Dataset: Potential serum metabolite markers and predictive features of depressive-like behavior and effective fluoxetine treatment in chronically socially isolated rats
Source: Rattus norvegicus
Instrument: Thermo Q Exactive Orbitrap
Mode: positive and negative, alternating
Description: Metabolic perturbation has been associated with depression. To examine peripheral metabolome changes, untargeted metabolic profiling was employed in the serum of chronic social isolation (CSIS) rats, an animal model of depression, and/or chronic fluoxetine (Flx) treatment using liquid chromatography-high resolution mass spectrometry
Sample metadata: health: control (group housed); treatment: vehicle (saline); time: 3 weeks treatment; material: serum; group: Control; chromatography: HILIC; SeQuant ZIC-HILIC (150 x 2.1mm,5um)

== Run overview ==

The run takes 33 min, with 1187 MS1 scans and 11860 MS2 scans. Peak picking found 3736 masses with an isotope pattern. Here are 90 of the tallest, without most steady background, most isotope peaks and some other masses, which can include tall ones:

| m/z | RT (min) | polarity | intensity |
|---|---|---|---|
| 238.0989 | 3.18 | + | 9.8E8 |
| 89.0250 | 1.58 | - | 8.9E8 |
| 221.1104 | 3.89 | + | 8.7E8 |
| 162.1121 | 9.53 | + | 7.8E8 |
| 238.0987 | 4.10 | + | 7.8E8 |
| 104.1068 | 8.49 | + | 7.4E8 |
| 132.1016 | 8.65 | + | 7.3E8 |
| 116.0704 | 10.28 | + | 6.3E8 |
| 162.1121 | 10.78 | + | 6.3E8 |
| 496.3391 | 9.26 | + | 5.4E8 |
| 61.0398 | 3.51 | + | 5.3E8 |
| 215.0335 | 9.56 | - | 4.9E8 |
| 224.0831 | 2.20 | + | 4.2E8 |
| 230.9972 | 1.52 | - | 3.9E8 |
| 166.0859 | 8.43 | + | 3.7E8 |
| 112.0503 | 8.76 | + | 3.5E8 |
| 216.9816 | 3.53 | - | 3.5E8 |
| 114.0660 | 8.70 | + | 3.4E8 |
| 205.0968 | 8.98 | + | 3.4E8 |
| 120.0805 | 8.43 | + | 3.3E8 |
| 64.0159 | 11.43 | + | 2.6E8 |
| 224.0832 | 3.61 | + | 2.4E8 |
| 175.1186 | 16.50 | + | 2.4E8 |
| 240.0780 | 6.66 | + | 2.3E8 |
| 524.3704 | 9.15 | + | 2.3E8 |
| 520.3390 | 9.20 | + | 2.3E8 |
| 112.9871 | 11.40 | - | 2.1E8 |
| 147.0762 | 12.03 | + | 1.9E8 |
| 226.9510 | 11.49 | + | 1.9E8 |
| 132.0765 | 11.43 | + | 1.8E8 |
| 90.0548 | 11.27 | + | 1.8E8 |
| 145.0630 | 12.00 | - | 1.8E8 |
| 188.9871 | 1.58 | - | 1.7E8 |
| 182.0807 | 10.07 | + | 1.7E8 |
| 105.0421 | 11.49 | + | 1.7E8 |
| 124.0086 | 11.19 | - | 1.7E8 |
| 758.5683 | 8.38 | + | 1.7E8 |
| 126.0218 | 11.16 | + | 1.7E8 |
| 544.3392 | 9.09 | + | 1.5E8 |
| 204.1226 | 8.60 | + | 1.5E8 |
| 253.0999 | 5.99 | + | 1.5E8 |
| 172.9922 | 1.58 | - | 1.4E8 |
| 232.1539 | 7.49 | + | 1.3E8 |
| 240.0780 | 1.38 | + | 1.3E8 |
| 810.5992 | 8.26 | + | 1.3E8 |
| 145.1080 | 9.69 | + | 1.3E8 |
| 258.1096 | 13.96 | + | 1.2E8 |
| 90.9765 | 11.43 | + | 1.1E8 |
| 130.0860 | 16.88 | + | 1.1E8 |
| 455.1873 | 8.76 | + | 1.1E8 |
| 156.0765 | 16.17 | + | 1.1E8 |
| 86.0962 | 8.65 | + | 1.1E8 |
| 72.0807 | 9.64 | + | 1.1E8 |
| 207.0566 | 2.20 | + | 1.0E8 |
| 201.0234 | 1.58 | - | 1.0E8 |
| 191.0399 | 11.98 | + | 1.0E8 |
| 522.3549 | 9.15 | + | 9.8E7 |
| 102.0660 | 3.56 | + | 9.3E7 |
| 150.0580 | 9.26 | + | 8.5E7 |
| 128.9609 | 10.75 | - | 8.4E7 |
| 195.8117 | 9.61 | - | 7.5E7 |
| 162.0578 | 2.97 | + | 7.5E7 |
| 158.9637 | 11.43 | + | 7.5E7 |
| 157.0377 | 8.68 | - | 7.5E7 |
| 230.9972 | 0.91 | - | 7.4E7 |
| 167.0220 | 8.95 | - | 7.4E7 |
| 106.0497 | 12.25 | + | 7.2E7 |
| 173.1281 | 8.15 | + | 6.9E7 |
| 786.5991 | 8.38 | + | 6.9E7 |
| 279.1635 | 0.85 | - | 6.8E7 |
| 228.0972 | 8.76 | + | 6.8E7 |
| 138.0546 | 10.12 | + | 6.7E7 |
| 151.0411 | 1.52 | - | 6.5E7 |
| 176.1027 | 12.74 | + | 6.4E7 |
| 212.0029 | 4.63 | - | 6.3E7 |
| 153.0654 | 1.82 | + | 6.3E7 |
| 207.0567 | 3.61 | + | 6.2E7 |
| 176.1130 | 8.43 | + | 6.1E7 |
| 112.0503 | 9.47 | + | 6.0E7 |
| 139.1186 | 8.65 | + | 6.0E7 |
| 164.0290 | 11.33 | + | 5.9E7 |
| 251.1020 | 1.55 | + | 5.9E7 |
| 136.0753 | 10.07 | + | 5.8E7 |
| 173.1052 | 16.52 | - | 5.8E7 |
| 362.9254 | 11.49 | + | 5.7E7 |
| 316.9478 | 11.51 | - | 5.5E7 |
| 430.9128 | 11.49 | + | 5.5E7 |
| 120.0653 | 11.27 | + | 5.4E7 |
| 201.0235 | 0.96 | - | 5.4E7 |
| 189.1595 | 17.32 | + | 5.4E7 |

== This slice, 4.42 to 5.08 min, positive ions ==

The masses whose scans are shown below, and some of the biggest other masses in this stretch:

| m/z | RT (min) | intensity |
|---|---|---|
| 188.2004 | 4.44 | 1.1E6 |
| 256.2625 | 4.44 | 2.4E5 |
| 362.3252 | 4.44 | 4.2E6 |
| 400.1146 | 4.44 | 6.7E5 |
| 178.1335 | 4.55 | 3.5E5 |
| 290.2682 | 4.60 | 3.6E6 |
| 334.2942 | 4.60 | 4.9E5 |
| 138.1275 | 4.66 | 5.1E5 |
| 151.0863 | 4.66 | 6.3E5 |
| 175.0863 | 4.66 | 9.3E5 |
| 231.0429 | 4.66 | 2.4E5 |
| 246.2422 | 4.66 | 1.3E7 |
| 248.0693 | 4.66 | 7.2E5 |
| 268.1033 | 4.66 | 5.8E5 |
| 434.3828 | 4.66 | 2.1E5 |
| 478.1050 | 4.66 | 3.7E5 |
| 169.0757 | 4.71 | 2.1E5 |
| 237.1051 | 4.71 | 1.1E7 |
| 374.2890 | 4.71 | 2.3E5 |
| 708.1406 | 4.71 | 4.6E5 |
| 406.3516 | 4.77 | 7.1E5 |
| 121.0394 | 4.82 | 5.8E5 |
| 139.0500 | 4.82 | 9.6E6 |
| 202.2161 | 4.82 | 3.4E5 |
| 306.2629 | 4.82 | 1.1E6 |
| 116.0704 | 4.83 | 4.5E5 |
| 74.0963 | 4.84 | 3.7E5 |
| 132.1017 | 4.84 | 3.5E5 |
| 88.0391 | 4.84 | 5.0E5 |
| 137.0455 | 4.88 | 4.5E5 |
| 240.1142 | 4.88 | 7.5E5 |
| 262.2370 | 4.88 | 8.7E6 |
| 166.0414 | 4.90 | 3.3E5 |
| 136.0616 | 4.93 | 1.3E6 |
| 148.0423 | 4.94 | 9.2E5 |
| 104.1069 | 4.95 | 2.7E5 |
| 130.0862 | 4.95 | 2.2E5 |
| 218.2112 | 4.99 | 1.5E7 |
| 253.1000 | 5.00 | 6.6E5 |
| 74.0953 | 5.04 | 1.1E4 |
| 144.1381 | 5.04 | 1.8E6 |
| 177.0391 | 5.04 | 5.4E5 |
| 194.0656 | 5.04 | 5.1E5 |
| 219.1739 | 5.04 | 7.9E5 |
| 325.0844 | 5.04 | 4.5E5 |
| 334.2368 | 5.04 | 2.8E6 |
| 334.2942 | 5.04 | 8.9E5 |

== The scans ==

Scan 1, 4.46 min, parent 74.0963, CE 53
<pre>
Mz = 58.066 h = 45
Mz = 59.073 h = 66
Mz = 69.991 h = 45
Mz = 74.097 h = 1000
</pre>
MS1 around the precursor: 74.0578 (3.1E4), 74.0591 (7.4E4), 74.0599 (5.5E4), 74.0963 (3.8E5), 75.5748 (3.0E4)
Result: C4H12N+; most likely C4H11N as [M+H]+. No structure assigned. (p = 0.77).
Annotated peaks: 74.097 precursor | 58.066 C3H8N+ loss of CH4
Candidates, with the chance of each: 0.36 N,N-Dimethylethylamine, CCN(C)C as [M+H]+ | 0.17 Tetramethylammonium, C[N+](C)(C)C as [M]+ | 0.12 Sec-Butylamine, CCC(C)N as [M+H]+ | 0.09 Diethylamine, CCNCC as [M+H]+ | 0.26 not listed

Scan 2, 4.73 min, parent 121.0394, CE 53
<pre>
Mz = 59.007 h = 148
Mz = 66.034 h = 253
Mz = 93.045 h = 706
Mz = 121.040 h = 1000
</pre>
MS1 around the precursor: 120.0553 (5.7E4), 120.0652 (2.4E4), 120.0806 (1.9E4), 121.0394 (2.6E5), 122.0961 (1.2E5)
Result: C6H5N2O+; most likely C6H4N2O as [M+H]+. No structure assigned. (p = 0.88).
Annotated peaks: 121.040 precursor | 93.045 C5H5N2+ loss of CO | 66.034 C4H4N+ loss of C2HNO

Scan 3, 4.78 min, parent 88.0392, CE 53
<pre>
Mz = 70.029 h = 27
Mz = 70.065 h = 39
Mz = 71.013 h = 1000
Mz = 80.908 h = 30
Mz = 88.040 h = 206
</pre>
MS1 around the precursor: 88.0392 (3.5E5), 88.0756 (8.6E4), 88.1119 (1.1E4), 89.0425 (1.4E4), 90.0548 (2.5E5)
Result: The ion is C3H6NO2+. (p = 1.00).
Annotated peaks: 88.040 precursor | 71.013 C3H3O2+ loss of NH3

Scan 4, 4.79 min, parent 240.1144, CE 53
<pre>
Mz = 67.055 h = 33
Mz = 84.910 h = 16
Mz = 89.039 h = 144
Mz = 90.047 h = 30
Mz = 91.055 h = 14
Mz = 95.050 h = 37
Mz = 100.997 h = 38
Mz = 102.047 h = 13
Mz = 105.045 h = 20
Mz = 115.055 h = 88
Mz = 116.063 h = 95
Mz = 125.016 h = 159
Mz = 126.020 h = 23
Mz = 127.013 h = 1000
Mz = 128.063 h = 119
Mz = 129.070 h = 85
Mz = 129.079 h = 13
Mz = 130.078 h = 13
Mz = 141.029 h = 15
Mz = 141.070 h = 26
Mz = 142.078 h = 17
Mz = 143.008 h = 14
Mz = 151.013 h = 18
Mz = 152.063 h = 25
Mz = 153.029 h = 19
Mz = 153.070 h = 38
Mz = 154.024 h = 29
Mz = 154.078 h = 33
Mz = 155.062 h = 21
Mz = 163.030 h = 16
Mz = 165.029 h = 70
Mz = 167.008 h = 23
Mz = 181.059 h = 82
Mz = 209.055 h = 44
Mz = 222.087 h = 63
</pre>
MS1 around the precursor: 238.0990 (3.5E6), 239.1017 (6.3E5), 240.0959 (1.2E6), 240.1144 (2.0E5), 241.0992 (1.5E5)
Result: No annotation. The spectrum may be mixed.

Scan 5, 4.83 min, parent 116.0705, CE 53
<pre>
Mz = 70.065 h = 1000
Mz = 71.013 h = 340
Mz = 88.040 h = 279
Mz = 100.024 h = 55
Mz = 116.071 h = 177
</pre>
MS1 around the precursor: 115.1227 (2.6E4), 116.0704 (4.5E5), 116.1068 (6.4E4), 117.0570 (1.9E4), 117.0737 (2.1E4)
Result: C5H10NO2+; most likely C5H9NO2 as [M+H]+. No structure assigned. (p = 0.88). Class: Carboxylic acids and derivatives.
Annotated peaks: 116.071 precursor | 88.040 C3H6NO2+ loss of C2H4 | 71.013 C3H3O2+ loss of C2H7N | 70.065 C4H8N+ loss of CH2O2
Candidates for C5H9NO2 [M+H]+, with the chance of each: 0.41 Proline, O=C(O)C1CCCN1 | 0.59 not listed

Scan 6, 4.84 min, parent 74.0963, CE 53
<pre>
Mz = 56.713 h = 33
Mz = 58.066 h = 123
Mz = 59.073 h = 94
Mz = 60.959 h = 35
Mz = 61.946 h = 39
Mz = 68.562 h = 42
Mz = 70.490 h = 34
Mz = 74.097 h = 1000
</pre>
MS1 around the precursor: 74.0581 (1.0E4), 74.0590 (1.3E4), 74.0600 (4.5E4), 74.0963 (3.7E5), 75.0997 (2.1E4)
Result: C4H12N+; most likely C4H11N as [M+H]+. No structure assigned. (p = 0.71). Class: Organonitrogen compounds.
Annotated peaks: 74.097 precursor | 58.066 C3H8N+ loss of CH4
Candidates, with the chance of each: 0.45 N,N-Dimethylethylamine, CCN(C)C as [M+H]+ | 0.35 Tetramethylammonium, C[N+](C)(C)C as [M]+ | 0.20 not listed

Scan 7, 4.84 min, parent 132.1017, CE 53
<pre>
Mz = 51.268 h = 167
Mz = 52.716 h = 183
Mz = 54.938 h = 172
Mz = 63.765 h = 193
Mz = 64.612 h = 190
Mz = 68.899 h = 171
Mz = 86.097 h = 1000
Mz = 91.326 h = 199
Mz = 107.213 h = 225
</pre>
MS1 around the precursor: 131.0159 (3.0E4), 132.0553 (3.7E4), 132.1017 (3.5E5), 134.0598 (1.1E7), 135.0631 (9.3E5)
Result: C6H14NO2+; most likely C6H13NO2 as [M+H]+. No structure assigned. Some main peaks are unassigned, so the spectrum may be mixed.

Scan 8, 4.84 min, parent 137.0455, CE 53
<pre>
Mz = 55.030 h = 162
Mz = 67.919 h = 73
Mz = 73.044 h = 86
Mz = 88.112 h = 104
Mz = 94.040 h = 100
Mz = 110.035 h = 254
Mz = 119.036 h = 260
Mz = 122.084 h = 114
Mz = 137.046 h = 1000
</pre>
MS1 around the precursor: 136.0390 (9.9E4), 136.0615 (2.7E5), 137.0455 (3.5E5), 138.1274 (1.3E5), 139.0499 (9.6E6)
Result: C5H5N4O+; most likely C5H4N4O as [M+H]+. No structure assigned. (p = 0.95).
Annotated peaks: 137.046 precursor | 119.036 C5H3N4+ loss of H2O | 110.035 C4H4N3O+ loss of HCN | 94.040 C4H4N3+ loss of HNCO | 55.030 C2H3N2+ loss of C3H2N2O
Candidates for C5H4N4O [M+H]+, with the chance of each: 0.44 Allopurinol, Oc1ncnc2n[nH]cc12 | 0.13 Hypoxanthine, Oc1ncnc2nc[nH]c12 | 0.06 1,8-dihydropurin-6-one, O=c1[nH]cnc2c1=NCN=2 | 0.37 not listed

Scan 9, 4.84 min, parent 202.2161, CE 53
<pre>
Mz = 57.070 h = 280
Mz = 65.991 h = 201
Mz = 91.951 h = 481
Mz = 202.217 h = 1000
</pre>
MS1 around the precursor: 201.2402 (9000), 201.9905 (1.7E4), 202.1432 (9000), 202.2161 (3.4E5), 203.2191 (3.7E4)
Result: Tentative composition C12H28NO+.

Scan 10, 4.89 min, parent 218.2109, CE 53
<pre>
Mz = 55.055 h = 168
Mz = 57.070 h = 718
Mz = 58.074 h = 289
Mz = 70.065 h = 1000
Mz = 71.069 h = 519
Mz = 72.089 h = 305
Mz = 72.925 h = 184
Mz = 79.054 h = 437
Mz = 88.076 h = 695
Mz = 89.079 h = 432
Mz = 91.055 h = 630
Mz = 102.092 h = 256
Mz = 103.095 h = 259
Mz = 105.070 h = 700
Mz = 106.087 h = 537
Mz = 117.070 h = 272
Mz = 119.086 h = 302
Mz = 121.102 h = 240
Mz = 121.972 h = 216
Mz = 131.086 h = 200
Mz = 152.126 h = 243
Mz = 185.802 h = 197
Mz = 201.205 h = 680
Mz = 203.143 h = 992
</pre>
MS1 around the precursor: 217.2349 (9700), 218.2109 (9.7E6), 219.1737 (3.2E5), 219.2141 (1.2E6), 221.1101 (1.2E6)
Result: The ion is C12H28NO2+.

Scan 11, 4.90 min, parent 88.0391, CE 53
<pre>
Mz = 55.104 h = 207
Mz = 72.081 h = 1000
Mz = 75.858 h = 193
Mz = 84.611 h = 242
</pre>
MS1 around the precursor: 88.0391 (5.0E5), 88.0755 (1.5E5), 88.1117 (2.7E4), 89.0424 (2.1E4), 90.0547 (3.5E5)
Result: Tentative composition C3H6NO2+. A better scan would help confirm this. Some main peaks are unassigned, so the spectrum may be mixed.

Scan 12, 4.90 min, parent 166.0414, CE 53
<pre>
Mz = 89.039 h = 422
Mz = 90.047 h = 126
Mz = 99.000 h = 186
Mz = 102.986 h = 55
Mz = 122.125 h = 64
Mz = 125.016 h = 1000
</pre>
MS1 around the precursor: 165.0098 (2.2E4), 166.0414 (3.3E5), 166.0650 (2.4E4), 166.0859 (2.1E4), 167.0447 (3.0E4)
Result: The ion is C9H9ClN+. (p = 0.99).
Annotated peaks: 125.016 C7H6Cl+ loss of C2H3N | 99.000 C5H4Cl+ loss of C4H5N | 90.047 C7H6+• | 89.039 C7H5+ loss of C2H4ClN

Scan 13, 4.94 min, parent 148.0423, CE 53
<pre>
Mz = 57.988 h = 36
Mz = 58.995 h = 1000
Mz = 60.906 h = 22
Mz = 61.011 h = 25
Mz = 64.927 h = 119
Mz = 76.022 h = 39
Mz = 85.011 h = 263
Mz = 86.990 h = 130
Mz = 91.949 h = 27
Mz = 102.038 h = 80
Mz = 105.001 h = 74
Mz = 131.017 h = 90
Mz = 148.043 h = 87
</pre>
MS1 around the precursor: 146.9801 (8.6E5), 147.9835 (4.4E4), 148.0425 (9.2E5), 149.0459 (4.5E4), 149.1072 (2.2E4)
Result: The ion is C5H10NO2S+. (p = 1.00).
Annotated peaks: 148.043 precursor | 131.017 C5H7O2S+ loss of NH3 | 105.001 C3H5O2S+ loss of C2H5N | 102.038 C4H8NS+ loss of CH2O2 | 86.990 C3H3OS+ loss of C2H7NO | 85.011 C4H5S+ loss of CH5NO2 | 58.995 C2H3S+ loss of C3H7NO2

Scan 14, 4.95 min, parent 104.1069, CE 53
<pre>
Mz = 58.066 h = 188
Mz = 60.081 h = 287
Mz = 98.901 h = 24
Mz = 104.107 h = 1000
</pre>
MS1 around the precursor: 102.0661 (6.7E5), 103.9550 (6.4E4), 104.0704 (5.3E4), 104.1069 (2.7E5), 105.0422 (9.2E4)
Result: The ion is C5H14NO+. (p = 1.00).
Annotated peaks: 104.107 precursor | 60.081 C3H10N+ loss of C2H4O | 58.066 C3H8N+ loss of C2H6O

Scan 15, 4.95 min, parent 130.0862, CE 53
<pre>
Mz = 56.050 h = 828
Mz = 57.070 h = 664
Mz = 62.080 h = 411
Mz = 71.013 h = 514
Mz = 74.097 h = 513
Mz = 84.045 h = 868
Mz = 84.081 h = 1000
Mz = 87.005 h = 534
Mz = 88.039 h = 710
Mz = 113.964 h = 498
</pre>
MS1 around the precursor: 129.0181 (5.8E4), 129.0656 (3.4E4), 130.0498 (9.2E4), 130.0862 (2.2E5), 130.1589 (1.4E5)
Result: The ion is C6H12NO2+. (p = 0.99).
Annotated peaks: 88.039 C3H6NO2+ loss of C3H6 | 84.081 C5H10N+ loss of CH2O2 | 84.045 C4H6NO+ loss of C2H6O | 74.097 C4H12N+ loss of C2O2 | 71.013 C3H3O2+ loss of C3H9N | 57.070 C4H9+ loss of C2H3NO2 | 56.050 C3H6N+ loss of C3H6O2
Candidates for C6H11NO2 [M+H]+, with the chance of each: 0.26 2-iminohexanoic acid, CCCCC(=N)C(=O)O | 0.03 2-imino-4-methylpentanoic acid, CC(C)CC(=N)C(=O)O | 0.71 not listed

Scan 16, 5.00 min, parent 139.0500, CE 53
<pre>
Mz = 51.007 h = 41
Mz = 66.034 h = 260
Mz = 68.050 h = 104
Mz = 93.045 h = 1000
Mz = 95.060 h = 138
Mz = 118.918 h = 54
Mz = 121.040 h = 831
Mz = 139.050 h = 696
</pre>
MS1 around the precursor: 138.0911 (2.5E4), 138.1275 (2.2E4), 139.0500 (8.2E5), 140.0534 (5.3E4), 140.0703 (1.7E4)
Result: [M+H]+ of Urocanic acid (C6H6N2O2); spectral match. O=C(O)C=Cc1cnc[nH]1.
Annotated peaks: 139.050 precursor | 121.040 C6H5N2O+ loss of H2O | 95.060 C5H7N2+ loss of CO2 | 93.045 C5H5N2+ loss of CH2O2 | 68.050 C4H6N+ loss of C2HNO2 | 66.034 C4H4N+ loss of C2H3NO2

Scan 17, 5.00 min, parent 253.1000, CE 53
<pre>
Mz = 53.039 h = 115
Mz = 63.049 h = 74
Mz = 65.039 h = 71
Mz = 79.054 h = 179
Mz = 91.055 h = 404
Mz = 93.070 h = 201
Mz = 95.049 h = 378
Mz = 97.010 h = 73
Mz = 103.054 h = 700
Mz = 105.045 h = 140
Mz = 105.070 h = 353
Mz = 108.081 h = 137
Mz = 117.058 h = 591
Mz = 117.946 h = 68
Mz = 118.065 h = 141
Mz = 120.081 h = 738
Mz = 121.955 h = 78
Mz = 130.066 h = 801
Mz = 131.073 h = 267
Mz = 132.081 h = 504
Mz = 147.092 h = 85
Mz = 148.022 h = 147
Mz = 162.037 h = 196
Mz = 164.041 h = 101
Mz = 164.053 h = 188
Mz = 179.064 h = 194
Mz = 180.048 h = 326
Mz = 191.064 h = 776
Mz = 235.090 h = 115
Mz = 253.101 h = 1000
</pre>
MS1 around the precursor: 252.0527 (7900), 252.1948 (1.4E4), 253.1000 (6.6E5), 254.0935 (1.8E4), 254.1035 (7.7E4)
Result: C12H17N2O2S+; most likely C12H16N2O2S as [M+H]+. No structure assigned. (p = 0.92).
Annotated peaks: 253.101 precursor | 235.090 C12H15N2OS+ loss of H2O | 191.064 C10H11N2S+ loss of C2H6O2 | 180.048 C9H10NOS+ loss of C3H7NO | 179.064 C9H11N2S+ loss of C3H6O2 | 164.053 C9H10NS+ loss of C3H7NO2 | 164.041 C8H8N2S+• | 162.037 C9H8NS+ loss of C3H9NO2 | 148.022 C8H6NS+ loss of C4H11NO2 | 147.092 C9H11N2+ loss of C3H6O2S | 132.081 C9H10N+ loss of C3H7NO2S | 131.073 C9H9N+• | 130.066 C9H8N+ loss of C3H9NO2S | 120.081 C8H10N+ loss of C4H7NO2S | 118.065 C8H8N+ loss of C4H9NO2S | 117.058 C8H7N+• | 108.081 C7H10N+ loss of C5H7NO2S | 105.070 C8H9+ loss of C4H8N2O2S | 105.045 C6H5N2+ loss of C6H12O2S | 103.054 C8H7+ loss of C4H10N2O2S | 97.010 C5H5S+ loss of C7H12N2O2 | 95.049 C6H7O+ loss of C6H10N2OS | 93.070 C7H9+ loss of C5H8N2O2S | 91.055 C7H7+ loss of C5H10N2O2S | 79.054 C6H7+ loss of C6H10N2O2S | 65.039 C5H5+ loss of C7H12N2O2S | 53.039 C4H5+

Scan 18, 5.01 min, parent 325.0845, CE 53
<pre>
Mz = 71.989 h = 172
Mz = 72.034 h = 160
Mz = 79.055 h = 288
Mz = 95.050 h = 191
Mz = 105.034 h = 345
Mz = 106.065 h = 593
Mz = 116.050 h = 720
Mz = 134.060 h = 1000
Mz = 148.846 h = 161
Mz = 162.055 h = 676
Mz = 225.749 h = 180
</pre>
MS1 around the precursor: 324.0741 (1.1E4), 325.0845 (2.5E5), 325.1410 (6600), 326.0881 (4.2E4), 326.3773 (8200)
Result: Best formula C14H16N2O5S as [M+H]+; not identified further.
Annotated peaks: 162.055 C9H8NO2+ loss of C5H9NO3S | 134.060 C8H8NO+ loss of C6H9NO4S | 116.050 C8H6N+ | 106.065 C7H8N+ | 105.034 C7H5O+ | 95.050 C6H7O+ | 79.055 C6H7+

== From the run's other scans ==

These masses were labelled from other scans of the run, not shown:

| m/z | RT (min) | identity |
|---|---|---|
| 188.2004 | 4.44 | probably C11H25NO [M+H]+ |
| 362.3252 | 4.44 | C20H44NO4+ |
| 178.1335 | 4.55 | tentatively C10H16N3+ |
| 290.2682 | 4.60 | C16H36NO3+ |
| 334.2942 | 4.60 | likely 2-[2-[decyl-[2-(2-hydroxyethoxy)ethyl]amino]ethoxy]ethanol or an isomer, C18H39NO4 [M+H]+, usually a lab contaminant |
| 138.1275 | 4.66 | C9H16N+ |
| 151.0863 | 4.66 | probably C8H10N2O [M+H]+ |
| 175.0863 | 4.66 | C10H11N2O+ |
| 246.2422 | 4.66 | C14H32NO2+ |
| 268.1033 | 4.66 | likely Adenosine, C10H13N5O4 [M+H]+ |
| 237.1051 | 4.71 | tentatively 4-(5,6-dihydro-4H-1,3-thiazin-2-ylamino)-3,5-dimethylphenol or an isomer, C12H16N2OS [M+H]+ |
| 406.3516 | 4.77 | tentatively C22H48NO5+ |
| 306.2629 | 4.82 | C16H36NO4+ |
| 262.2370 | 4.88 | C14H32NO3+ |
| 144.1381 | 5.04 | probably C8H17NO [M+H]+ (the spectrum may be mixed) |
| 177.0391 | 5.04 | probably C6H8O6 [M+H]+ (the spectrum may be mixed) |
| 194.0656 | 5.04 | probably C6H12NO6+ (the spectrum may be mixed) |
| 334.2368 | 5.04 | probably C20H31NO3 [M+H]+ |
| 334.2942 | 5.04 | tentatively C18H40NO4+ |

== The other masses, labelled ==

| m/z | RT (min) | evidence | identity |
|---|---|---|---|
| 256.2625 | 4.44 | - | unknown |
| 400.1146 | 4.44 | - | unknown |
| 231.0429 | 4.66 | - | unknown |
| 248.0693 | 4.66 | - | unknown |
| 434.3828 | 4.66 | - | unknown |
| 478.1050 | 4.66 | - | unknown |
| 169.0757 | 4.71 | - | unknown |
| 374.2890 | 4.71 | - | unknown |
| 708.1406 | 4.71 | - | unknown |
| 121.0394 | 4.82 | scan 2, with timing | probably [M+H-H2O]+ of the molecule that gives 139.0500 (putatively Urocanic acid) |
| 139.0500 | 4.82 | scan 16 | putatively Urocanic acid, C6H6N2O2 [M+H]+ |
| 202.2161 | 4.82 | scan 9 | tentatively C12H28NO+ |
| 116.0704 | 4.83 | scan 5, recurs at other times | probably C5H9NO2 [M+H]+ (perhaps background, or a peak's tail) |
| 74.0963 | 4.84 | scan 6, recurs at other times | probably C4H11N [M+H]+ (perhaps background, or a peak's tail) |
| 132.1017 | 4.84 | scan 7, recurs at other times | probably C6H13NO2 [M+H]+ (the spectrum may be mixed) (perhaps background, or a peak's tail) |
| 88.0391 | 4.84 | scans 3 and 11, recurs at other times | C3H6NO2+ (perhaps background, or a peak's tail) |
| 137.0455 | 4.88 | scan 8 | probably C5H4N4O [M+H]+ |
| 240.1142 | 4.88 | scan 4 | unknown |
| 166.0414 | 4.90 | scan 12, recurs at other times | C9H9ClN+ (perhaps background, or a peak's tail) |
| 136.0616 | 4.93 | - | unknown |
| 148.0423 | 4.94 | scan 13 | C5H10NO2S+ |
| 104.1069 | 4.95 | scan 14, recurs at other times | C5H14NO+ (perhaps background, or a peak's tail) |
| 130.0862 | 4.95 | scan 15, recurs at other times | C6H12NO2+ (perhaps background, or a peak's tail) |
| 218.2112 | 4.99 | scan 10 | probably C12H28NO2+ |
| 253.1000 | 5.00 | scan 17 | probably C12H16N2O2S [M+H]+ |
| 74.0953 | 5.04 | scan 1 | probably C4H11N [M+H]+ |
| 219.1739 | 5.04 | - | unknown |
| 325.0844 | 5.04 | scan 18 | probably C14H16N2O5S [M+H]+ |

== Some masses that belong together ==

- At 4.82 min, 2 masses probably come from one molecule, putatively Urocanic acid (C6H6N2O2): 139.0500 [M+H]+ and 121.0394 [M+H-H2O]+.